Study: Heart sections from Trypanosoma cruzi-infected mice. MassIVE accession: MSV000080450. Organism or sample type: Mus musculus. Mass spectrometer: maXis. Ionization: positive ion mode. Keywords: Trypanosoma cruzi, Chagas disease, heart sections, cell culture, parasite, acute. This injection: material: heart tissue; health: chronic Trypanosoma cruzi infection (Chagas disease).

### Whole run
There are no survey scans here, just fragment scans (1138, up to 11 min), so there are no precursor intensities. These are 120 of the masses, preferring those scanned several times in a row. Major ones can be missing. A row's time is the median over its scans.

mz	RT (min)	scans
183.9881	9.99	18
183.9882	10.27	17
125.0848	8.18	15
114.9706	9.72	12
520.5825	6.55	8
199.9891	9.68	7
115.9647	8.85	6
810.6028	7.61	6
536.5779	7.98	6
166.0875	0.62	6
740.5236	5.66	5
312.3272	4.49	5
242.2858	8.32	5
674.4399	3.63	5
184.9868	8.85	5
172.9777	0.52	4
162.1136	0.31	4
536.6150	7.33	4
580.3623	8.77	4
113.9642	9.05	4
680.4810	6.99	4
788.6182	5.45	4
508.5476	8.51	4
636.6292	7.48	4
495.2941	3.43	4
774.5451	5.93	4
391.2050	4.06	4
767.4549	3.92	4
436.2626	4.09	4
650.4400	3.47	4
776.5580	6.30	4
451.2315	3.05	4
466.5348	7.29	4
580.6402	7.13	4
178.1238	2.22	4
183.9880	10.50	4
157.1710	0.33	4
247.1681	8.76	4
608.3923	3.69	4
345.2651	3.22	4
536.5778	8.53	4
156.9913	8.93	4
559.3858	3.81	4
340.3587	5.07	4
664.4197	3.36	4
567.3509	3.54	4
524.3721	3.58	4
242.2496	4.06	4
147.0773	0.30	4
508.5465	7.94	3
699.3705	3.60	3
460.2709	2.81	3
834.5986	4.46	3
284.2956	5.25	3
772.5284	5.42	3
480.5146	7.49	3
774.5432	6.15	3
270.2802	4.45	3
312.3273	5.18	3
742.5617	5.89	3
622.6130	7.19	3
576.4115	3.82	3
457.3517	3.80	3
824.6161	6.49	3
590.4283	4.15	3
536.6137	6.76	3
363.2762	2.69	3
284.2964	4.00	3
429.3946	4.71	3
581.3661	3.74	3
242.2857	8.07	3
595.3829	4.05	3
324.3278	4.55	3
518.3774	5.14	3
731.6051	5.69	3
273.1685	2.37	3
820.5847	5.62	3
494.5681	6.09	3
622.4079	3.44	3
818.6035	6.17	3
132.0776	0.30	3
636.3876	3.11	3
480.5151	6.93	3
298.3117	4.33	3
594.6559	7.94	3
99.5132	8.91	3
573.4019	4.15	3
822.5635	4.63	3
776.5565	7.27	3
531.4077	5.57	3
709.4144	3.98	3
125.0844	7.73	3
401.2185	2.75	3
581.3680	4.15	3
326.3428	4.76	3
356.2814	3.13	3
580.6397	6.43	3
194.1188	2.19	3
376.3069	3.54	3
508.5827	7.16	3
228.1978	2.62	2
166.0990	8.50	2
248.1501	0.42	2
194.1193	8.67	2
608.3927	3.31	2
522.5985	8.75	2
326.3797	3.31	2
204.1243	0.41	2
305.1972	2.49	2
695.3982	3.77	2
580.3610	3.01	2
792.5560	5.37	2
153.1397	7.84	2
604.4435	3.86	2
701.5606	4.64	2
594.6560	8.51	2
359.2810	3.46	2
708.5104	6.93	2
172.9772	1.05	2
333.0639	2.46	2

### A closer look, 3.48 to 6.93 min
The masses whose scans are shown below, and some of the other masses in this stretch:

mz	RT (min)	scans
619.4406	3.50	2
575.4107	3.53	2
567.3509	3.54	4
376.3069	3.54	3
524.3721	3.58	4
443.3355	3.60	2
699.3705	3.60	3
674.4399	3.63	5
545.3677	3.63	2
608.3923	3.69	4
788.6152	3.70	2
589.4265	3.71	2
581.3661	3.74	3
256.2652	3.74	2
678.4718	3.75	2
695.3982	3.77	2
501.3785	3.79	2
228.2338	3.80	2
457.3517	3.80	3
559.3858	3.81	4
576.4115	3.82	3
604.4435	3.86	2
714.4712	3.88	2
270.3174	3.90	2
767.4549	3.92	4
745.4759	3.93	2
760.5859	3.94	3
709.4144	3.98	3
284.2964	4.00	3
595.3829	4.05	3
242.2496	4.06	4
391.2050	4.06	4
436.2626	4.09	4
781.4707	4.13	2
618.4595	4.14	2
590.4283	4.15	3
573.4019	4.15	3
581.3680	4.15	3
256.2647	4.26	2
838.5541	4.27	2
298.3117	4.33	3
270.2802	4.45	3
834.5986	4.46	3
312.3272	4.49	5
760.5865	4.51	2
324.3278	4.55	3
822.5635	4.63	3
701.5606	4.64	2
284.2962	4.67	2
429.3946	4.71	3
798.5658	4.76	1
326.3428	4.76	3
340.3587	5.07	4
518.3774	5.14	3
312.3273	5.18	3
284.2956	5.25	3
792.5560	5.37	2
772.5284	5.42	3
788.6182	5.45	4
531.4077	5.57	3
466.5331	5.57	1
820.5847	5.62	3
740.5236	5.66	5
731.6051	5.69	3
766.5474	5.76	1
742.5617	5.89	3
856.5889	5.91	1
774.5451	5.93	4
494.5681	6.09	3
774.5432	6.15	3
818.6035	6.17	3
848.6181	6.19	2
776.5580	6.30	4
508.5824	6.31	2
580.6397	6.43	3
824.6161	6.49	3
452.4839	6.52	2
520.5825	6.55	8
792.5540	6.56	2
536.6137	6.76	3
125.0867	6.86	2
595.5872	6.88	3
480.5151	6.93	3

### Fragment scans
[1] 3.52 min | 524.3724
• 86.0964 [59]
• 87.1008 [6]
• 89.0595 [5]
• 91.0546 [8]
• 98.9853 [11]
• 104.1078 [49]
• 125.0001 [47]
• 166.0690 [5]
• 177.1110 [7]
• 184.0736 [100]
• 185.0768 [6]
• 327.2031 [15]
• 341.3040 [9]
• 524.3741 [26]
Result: Assigned ions: 341.3040 C21H41O3+, 104.1078 C5H14NO+, 98.9853 H4O4P+, 91.0546 C7H7+, 86.0964 C5H12N+. Lipid: LPC 18:0 (C26H54NO7P, [M+H]+). Branching and the place of the chain on the backbone are not determined.

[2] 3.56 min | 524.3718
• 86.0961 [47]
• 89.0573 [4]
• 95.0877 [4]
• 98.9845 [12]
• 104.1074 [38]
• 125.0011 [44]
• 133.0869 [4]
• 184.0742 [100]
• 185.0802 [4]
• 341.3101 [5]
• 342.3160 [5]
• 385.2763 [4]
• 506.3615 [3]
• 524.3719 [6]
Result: Fragments: 104.1074 C5H14NO+, 98.9845 H4O4P+, 86.0961 C5H12N+. lysophosphatidylcholine; LPC 18:0; C26H54NO7P; [M+H]+. Branching and the place of the chain on the backbone are not determined.

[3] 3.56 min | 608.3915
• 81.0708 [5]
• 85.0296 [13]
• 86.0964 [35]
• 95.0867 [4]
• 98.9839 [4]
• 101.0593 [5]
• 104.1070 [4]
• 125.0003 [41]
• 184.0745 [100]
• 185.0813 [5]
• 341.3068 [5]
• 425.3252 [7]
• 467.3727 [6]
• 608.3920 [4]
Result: Fragments: 86.0964 C5H12N+, 85.0296 C4H5O2+. The ion is C30H59NO9P+. Likely class: Glycerophospholipids.

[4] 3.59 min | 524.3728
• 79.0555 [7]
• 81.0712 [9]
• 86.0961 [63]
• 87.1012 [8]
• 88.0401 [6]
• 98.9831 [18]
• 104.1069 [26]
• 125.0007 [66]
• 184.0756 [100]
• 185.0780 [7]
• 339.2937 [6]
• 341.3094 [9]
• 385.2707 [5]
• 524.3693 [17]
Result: Peaks explained: 104.1069 C5H14NO+, 86.0961 C5H12N+. LPC 18:0, C26H54NO7P, [M+H]+; lysophosphatidylcholine by its class-specific fragments. Branching and the place of the chain on the backbone are not determined.

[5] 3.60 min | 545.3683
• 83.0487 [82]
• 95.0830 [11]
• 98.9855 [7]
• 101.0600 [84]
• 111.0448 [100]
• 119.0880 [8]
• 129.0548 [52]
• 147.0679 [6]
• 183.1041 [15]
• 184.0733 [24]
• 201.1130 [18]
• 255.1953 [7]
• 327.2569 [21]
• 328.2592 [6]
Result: The ion is C29H53O9+. This ion alone may not settle the call.

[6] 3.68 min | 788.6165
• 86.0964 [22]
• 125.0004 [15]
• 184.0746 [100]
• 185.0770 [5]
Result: PC 36:1, C44H86NO8P, [M+H]+; phosphatidylcholine by its class-specific fragments.

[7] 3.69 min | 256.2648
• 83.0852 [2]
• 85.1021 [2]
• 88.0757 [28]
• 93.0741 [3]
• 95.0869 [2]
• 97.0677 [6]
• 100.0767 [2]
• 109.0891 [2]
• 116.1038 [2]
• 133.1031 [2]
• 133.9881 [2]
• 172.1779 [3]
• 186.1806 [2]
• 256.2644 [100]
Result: Peaks explained: 100.0767 C5H10NO+, 95.0869 C7H11+, 88.0757 C4H10NO+, 83.0852 C6H11+. Likely formula C16H33NO ([M+H]+, ion C16H34NO+).

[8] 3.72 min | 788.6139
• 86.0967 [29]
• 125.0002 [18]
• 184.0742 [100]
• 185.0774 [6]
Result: [M+H]+ of PC 36:1, C44H86NO8P (rule-based lipid annotation).

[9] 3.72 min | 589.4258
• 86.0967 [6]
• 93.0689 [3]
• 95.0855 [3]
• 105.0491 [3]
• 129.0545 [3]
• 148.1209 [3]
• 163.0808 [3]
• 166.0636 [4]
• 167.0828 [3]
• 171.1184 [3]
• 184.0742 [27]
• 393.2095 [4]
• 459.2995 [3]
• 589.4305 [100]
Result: Low-mass fragments fit 86.0967 C5H12N+. No formula scored well. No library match.

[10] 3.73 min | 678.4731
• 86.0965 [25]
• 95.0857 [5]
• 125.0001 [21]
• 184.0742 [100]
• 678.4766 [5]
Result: Fragment formulas: 95.0857 C7H11+, 86.0965 C5H12N+. The ion is C35H69NO9P+. Likely class: Glycerophospholipids.

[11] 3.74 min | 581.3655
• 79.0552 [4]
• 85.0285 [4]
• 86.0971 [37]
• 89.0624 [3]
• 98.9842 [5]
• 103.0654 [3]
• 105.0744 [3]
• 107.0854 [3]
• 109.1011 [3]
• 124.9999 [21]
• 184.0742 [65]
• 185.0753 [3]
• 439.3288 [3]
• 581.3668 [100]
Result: Low-mass fragments fit 86.0971 C5H12N+, 79.0552 C6H7+. No formula scored well. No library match.

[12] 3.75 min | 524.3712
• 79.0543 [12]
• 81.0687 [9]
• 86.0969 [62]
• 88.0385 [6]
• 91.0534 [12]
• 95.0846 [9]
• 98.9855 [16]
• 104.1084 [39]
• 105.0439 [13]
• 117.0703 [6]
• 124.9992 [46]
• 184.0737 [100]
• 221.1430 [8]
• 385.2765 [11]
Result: Fragments: 385.2765 C18H42O6P+, 104.1084 C5H14NO+, 98.9855 H4O4P+, 91.0534 C7H7+, 86.0969 C5H12N+, 79.0543 C6H7+. [M+H]+ of LPC 18:0, C26H54NO7P (rule-based lipid annotation). Branching and the place of the chain on the backbone are not determined.

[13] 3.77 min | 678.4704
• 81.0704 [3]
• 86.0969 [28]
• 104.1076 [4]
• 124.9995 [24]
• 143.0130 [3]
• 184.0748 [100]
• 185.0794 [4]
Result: Peaks explained: 104.1076 C5H14NO+, 86.0969 C5H12N+. The ion is C35H69NO9P+. Likely class: Glycerophospholipids.

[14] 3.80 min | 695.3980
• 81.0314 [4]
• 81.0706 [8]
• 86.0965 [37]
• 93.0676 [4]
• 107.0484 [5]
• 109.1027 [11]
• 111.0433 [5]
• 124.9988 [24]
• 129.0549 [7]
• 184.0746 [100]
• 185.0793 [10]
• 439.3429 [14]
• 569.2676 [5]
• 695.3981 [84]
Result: Low-mass fragments fit 109.1027 C8H13+, 86.0965 C5H12N+, 81.0706 C6H9+. No formula scored well. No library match.

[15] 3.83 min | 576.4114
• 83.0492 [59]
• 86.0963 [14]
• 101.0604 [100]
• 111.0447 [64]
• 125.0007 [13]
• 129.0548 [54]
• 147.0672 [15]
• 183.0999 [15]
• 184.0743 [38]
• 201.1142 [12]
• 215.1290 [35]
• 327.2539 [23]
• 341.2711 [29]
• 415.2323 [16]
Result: Candidate ion formulas, none certain: C30H58NO9+ 0.58. Assuming C30H58NO9+: fragments: 111.0447 C6H7O2+, 101.0604 C5H9O2+, 83.0492 C5H7O+. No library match.

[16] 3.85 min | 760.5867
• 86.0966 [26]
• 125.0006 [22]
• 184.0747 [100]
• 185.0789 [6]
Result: [M+H]+ of PC 34:1, C42H82NO8P (rule-based lipid annotation). Only the total of carbons and double bonds is known.

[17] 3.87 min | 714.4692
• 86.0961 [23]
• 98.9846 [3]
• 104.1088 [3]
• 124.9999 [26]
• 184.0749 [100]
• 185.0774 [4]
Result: The ion is C38H69NO9P+. Likely class: Glycerophospholipids.

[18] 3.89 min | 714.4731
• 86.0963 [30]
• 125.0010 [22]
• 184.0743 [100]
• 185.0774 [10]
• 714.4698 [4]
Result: The ion is C38H69NO9P+. Likely class: Glycerophospholipids.

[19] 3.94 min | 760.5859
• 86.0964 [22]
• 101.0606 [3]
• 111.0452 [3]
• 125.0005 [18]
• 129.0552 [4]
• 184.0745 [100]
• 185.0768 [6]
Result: Assigned ions: 129.0552 C6H9O3+, 86.0964 C5H12N+. phosphatidylcholine; PC 34:1; C42H82NO8P; [M+H]+.

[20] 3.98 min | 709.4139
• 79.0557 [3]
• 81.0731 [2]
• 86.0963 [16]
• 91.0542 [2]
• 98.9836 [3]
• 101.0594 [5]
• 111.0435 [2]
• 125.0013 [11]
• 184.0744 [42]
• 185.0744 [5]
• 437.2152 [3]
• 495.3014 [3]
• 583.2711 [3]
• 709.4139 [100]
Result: Low-mass fragments fit 86.0963 C5H12N+, 79.0557 C6H7+. No formula scored well. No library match.

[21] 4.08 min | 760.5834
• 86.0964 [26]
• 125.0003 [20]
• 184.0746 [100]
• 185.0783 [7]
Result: Level 3: PC 34:1 | C42H82NO8P | [M+H]+. Only the total of carbons and double bonds is known.

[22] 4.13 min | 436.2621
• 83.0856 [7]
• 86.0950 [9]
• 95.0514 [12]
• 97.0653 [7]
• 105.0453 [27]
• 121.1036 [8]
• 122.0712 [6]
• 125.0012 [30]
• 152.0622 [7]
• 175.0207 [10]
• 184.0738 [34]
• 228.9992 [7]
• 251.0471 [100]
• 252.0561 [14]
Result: Fragments: 251.0471 C12H12O4P+, 97.0653 C6H9O+. Best ion formula, uncertain: C24H39NO4P+.

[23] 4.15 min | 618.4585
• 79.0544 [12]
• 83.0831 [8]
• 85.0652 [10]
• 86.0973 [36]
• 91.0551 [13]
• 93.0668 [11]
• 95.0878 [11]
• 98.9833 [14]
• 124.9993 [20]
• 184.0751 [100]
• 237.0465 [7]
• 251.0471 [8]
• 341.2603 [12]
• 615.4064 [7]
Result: Low-mass fragments fit 86.0973 C5H12N+. No formula scored well. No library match.

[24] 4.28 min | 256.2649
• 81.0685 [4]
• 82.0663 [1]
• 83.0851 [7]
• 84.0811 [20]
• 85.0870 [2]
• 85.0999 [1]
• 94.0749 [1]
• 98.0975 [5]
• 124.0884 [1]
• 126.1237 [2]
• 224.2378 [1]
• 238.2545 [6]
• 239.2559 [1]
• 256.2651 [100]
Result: Assigned ions: 238.2545 C16H32N+, 98.0975 C6H12N+, 84.0811 C5H10N+, 83.0851 C6H11+. Best ion formula, uncertain: C16H34NO+.

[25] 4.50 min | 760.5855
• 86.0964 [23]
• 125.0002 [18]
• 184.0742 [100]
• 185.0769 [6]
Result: Level 3: PC 34:1 | C42H82NO8P | [M+H]+.

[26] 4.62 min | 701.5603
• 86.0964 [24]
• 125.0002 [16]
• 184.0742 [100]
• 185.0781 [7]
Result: sphingomyelin; SM 34:2;O2; C39H77N2O6P; [M+H]+. Sum composition; the individual chains are not resolved.

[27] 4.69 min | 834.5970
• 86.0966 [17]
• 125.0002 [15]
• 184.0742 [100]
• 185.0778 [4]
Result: Lipid: PC 40:6 (C48H84NO8P, [M+H]+). Only the total of carbons and double bonds is known.

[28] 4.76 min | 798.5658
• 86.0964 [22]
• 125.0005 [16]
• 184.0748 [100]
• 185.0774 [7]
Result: [M+H]+ of PC 36:4;O, C44H80NO9P.

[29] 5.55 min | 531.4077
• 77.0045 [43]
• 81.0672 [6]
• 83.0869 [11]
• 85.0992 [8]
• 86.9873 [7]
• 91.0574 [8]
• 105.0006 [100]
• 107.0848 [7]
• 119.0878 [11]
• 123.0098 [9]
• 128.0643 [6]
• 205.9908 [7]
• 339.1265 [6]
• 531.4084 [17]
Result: Fragment formulas: 119.0878 C6H15S+, 105.0006 C3H5O2S+, 77.0045 C2H5OS+. Tentatively Didodecyl 3,3'-sulphinylbispropionate, CCCCCCCCCCCCOC(=O)CC[S+]([O-])CCC(=O)OCCCCCCCCCCCC or a related isomer (C30H58O5S, [M+H]+).

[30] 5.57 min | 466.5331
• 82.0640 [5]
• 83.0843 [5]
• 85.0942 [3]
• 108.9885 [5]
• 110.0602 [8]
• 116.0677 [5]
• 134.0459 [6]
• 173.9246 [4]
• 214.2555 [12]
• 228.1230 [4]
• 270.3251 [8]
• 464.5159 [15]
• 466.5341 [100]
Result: Fragments: 214.2555 C14H32N+, 83.0843 C6H11+. Best ion formula, uncertain: C32H68N+.

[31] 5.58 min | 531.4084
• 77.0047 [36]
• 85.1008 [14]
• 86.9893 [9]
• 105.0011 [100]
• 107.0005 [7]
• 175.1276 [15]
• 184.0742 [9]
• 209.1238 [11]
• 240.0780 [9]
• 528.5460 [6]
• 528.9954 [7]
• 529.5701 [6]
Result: Likely formula C30H58O5S ([M+H]+, ion C30H59O5S+). A better scan would help confirm this.
Structure candidates for C30H58O5S [M+H]+, most likely first:
  Didodecyl 3,3'-sulphinylbispropionate, CCCCCCCCCCCCOC(=O)CC[S+]([O-])CCC(=O)OCCCCCCCCCCCC (19%)
  CCCCCCCCCCCCOC(=O)CCSCC(O)C(=O)OCCCCCCCCCCCC (4%)
  none of these (77%)

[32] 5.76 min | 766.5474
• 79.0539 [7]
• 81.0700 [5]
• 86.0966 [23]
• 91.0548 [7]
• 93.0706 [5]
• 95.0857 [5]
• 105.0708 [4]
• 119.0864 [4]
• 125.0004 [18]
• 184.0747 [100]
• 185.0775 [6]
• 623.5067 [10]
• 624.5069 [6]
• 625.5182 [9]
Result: A weak lead: PE 38:5, C43H76NO8P, [M+H]+. A better scan would help confirm this.

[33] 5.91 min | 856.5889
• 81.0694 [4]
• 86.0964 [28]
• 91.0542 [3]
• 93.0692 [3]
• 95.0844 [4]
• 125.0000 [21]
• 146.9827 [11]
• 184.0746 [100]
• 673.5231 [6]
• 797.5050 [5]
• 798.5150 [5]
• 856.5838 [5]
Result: Best ion formula, uncertain: C48H84NNaO8P+. Likely class: Glycerophospholipids. This ion alone may not settle the call.

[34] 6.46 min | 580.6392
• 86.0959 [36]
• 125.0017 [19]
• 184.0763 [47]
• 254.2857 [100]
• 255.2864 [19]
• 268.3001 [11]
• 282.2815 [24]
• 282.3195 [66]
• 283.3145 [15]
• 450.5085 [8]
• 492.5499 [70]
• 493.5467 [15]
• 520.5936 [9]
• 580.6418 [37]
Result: Low-mass fragments fit 86.0959 C5H12N+. No formula scored well. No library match.

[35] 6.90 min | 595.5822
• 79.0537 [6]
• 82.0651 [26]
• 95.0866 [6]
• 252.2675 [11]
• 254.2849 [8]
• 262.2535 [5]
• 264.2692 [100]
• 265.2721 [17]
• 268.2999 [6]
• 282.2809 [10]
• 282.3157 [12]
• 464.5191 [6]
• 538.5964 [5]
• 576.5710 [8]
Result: Low-mass fragments fit 95.0866 C7H11+. Candidate ion formulas, none certain: C37H75N2O3+ 0.42. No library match.

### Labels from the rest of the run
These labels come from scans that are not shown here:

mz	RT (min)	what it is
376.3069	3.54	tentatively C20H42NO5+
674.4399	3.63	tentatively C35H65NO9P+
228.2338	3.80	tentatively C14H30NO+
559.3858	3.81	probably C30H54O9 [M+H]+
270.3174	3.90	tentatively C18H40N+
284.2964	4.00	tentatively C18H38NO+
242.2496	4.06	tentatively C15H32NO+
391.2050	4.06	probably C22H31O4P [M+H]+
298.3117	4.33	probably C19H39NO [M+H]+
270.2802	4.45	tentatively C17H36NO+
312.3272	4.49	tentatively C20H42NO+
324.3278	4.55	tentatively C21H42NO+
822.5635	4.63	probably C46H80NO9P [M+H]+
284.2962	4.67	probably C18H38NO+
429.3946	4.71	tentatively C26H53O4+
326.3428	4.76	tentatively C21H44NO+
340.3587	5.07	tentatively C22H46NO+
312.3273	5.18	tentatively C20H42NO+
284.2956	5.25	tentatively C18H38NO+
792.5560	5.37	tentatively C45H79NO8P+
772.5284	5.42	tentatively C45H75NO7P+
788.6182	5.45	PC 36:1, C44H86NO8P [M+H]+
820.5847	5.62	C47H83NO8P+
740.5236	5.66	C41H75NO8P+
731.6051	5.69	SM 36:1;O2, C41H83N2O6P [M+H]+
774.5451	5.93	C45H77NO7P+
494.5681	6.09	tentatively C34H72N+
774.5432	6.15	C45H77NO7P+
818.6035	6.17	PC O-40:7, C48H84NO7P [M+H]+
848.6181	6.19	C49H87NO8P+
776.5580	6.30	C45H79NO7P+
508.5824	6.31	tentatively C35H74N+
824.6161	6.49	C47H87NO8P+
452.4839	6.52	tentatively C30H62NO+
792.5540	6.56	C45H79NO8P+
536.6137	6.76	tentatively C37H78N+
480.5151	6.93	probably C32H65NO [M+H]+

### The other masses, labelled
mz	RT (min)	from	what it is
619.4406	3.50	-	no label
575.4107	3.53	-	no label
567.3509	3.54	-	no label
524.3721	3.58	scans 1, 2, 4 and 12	LPC 18:0, C26H54NO7P [M+H]+
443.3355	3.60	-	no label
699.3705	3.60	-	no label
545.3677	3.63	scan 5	probably C29H53O9+
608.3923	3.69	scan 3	C30H59NO9P+
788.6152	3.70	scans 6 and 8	PC 36:1, C44H86NO8P [M+H]+
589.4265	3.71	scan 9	no label
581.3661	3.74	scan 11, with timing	probably [M+Na]+ of the molecule that gives 559.3858 (C30H54O9)
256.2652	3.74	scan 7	probably C16H33NO [M+H]+
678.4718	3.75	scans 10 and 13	C35H69NO9P+
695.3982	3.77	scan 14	no label
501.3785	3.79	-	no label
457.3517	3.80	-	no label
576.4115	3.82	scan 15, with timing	probably [M+NH4]+ of the molecule that gives 559.3858 (C30H54O9)
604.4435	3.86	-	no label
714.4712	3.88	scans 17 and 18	C38H69NO9P+
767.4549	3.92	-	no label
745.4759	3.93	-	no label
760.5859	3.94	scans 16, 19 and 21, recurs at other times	PC 34:1, C42H82NO8P [M+H]+ (perhaps background, or a peak's tail)
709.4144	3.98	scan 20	no label
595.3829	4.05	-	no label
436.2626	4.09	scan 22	tentatively C24H39NO4P+
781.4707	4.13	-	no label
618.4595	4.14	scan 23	no label
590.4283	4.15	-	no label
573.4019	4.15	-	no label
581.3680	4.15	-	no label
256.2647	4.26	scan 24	tentatively C16H34NO+
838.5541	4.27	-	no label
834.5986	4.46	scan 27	PC 40:6, C48H84NO8P [M+H]+
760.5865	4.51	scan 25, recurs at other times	PC 34:1, C42H82NO8P [M+H]+ (perhaps background, or a peak's tail)
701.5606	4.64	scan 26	SM 34:2;O2, C39H77N2O6P [M+H]+
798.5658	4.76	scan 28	PC 36:4;O, C44H80NO9P [M+H]+
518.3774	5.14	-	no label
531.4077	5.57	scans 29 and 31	tentatively Didodecyl 3,3'-sulphinylbispropionate or an isomer, C30H58O5S [M+H]+, usually a lab contaminant
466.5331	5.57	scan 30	tentatively C32H68N+
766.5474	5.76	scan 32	tentatively PE 38:5, C43H76NO8P [M+H]+
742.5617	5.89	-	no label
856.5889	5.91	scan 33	tentatively C48H84NNaO8P+
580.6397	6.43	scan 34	no label
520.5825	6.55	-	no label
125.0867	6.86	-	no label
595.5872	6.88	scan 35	no label

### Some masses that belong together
- At 3.81 min, 3 masses probably come from one molecule, C30H54O9: 559.3858 [M+H]+, 581.3661 [M+Na]+ and 576.4115 [M+NH4]+.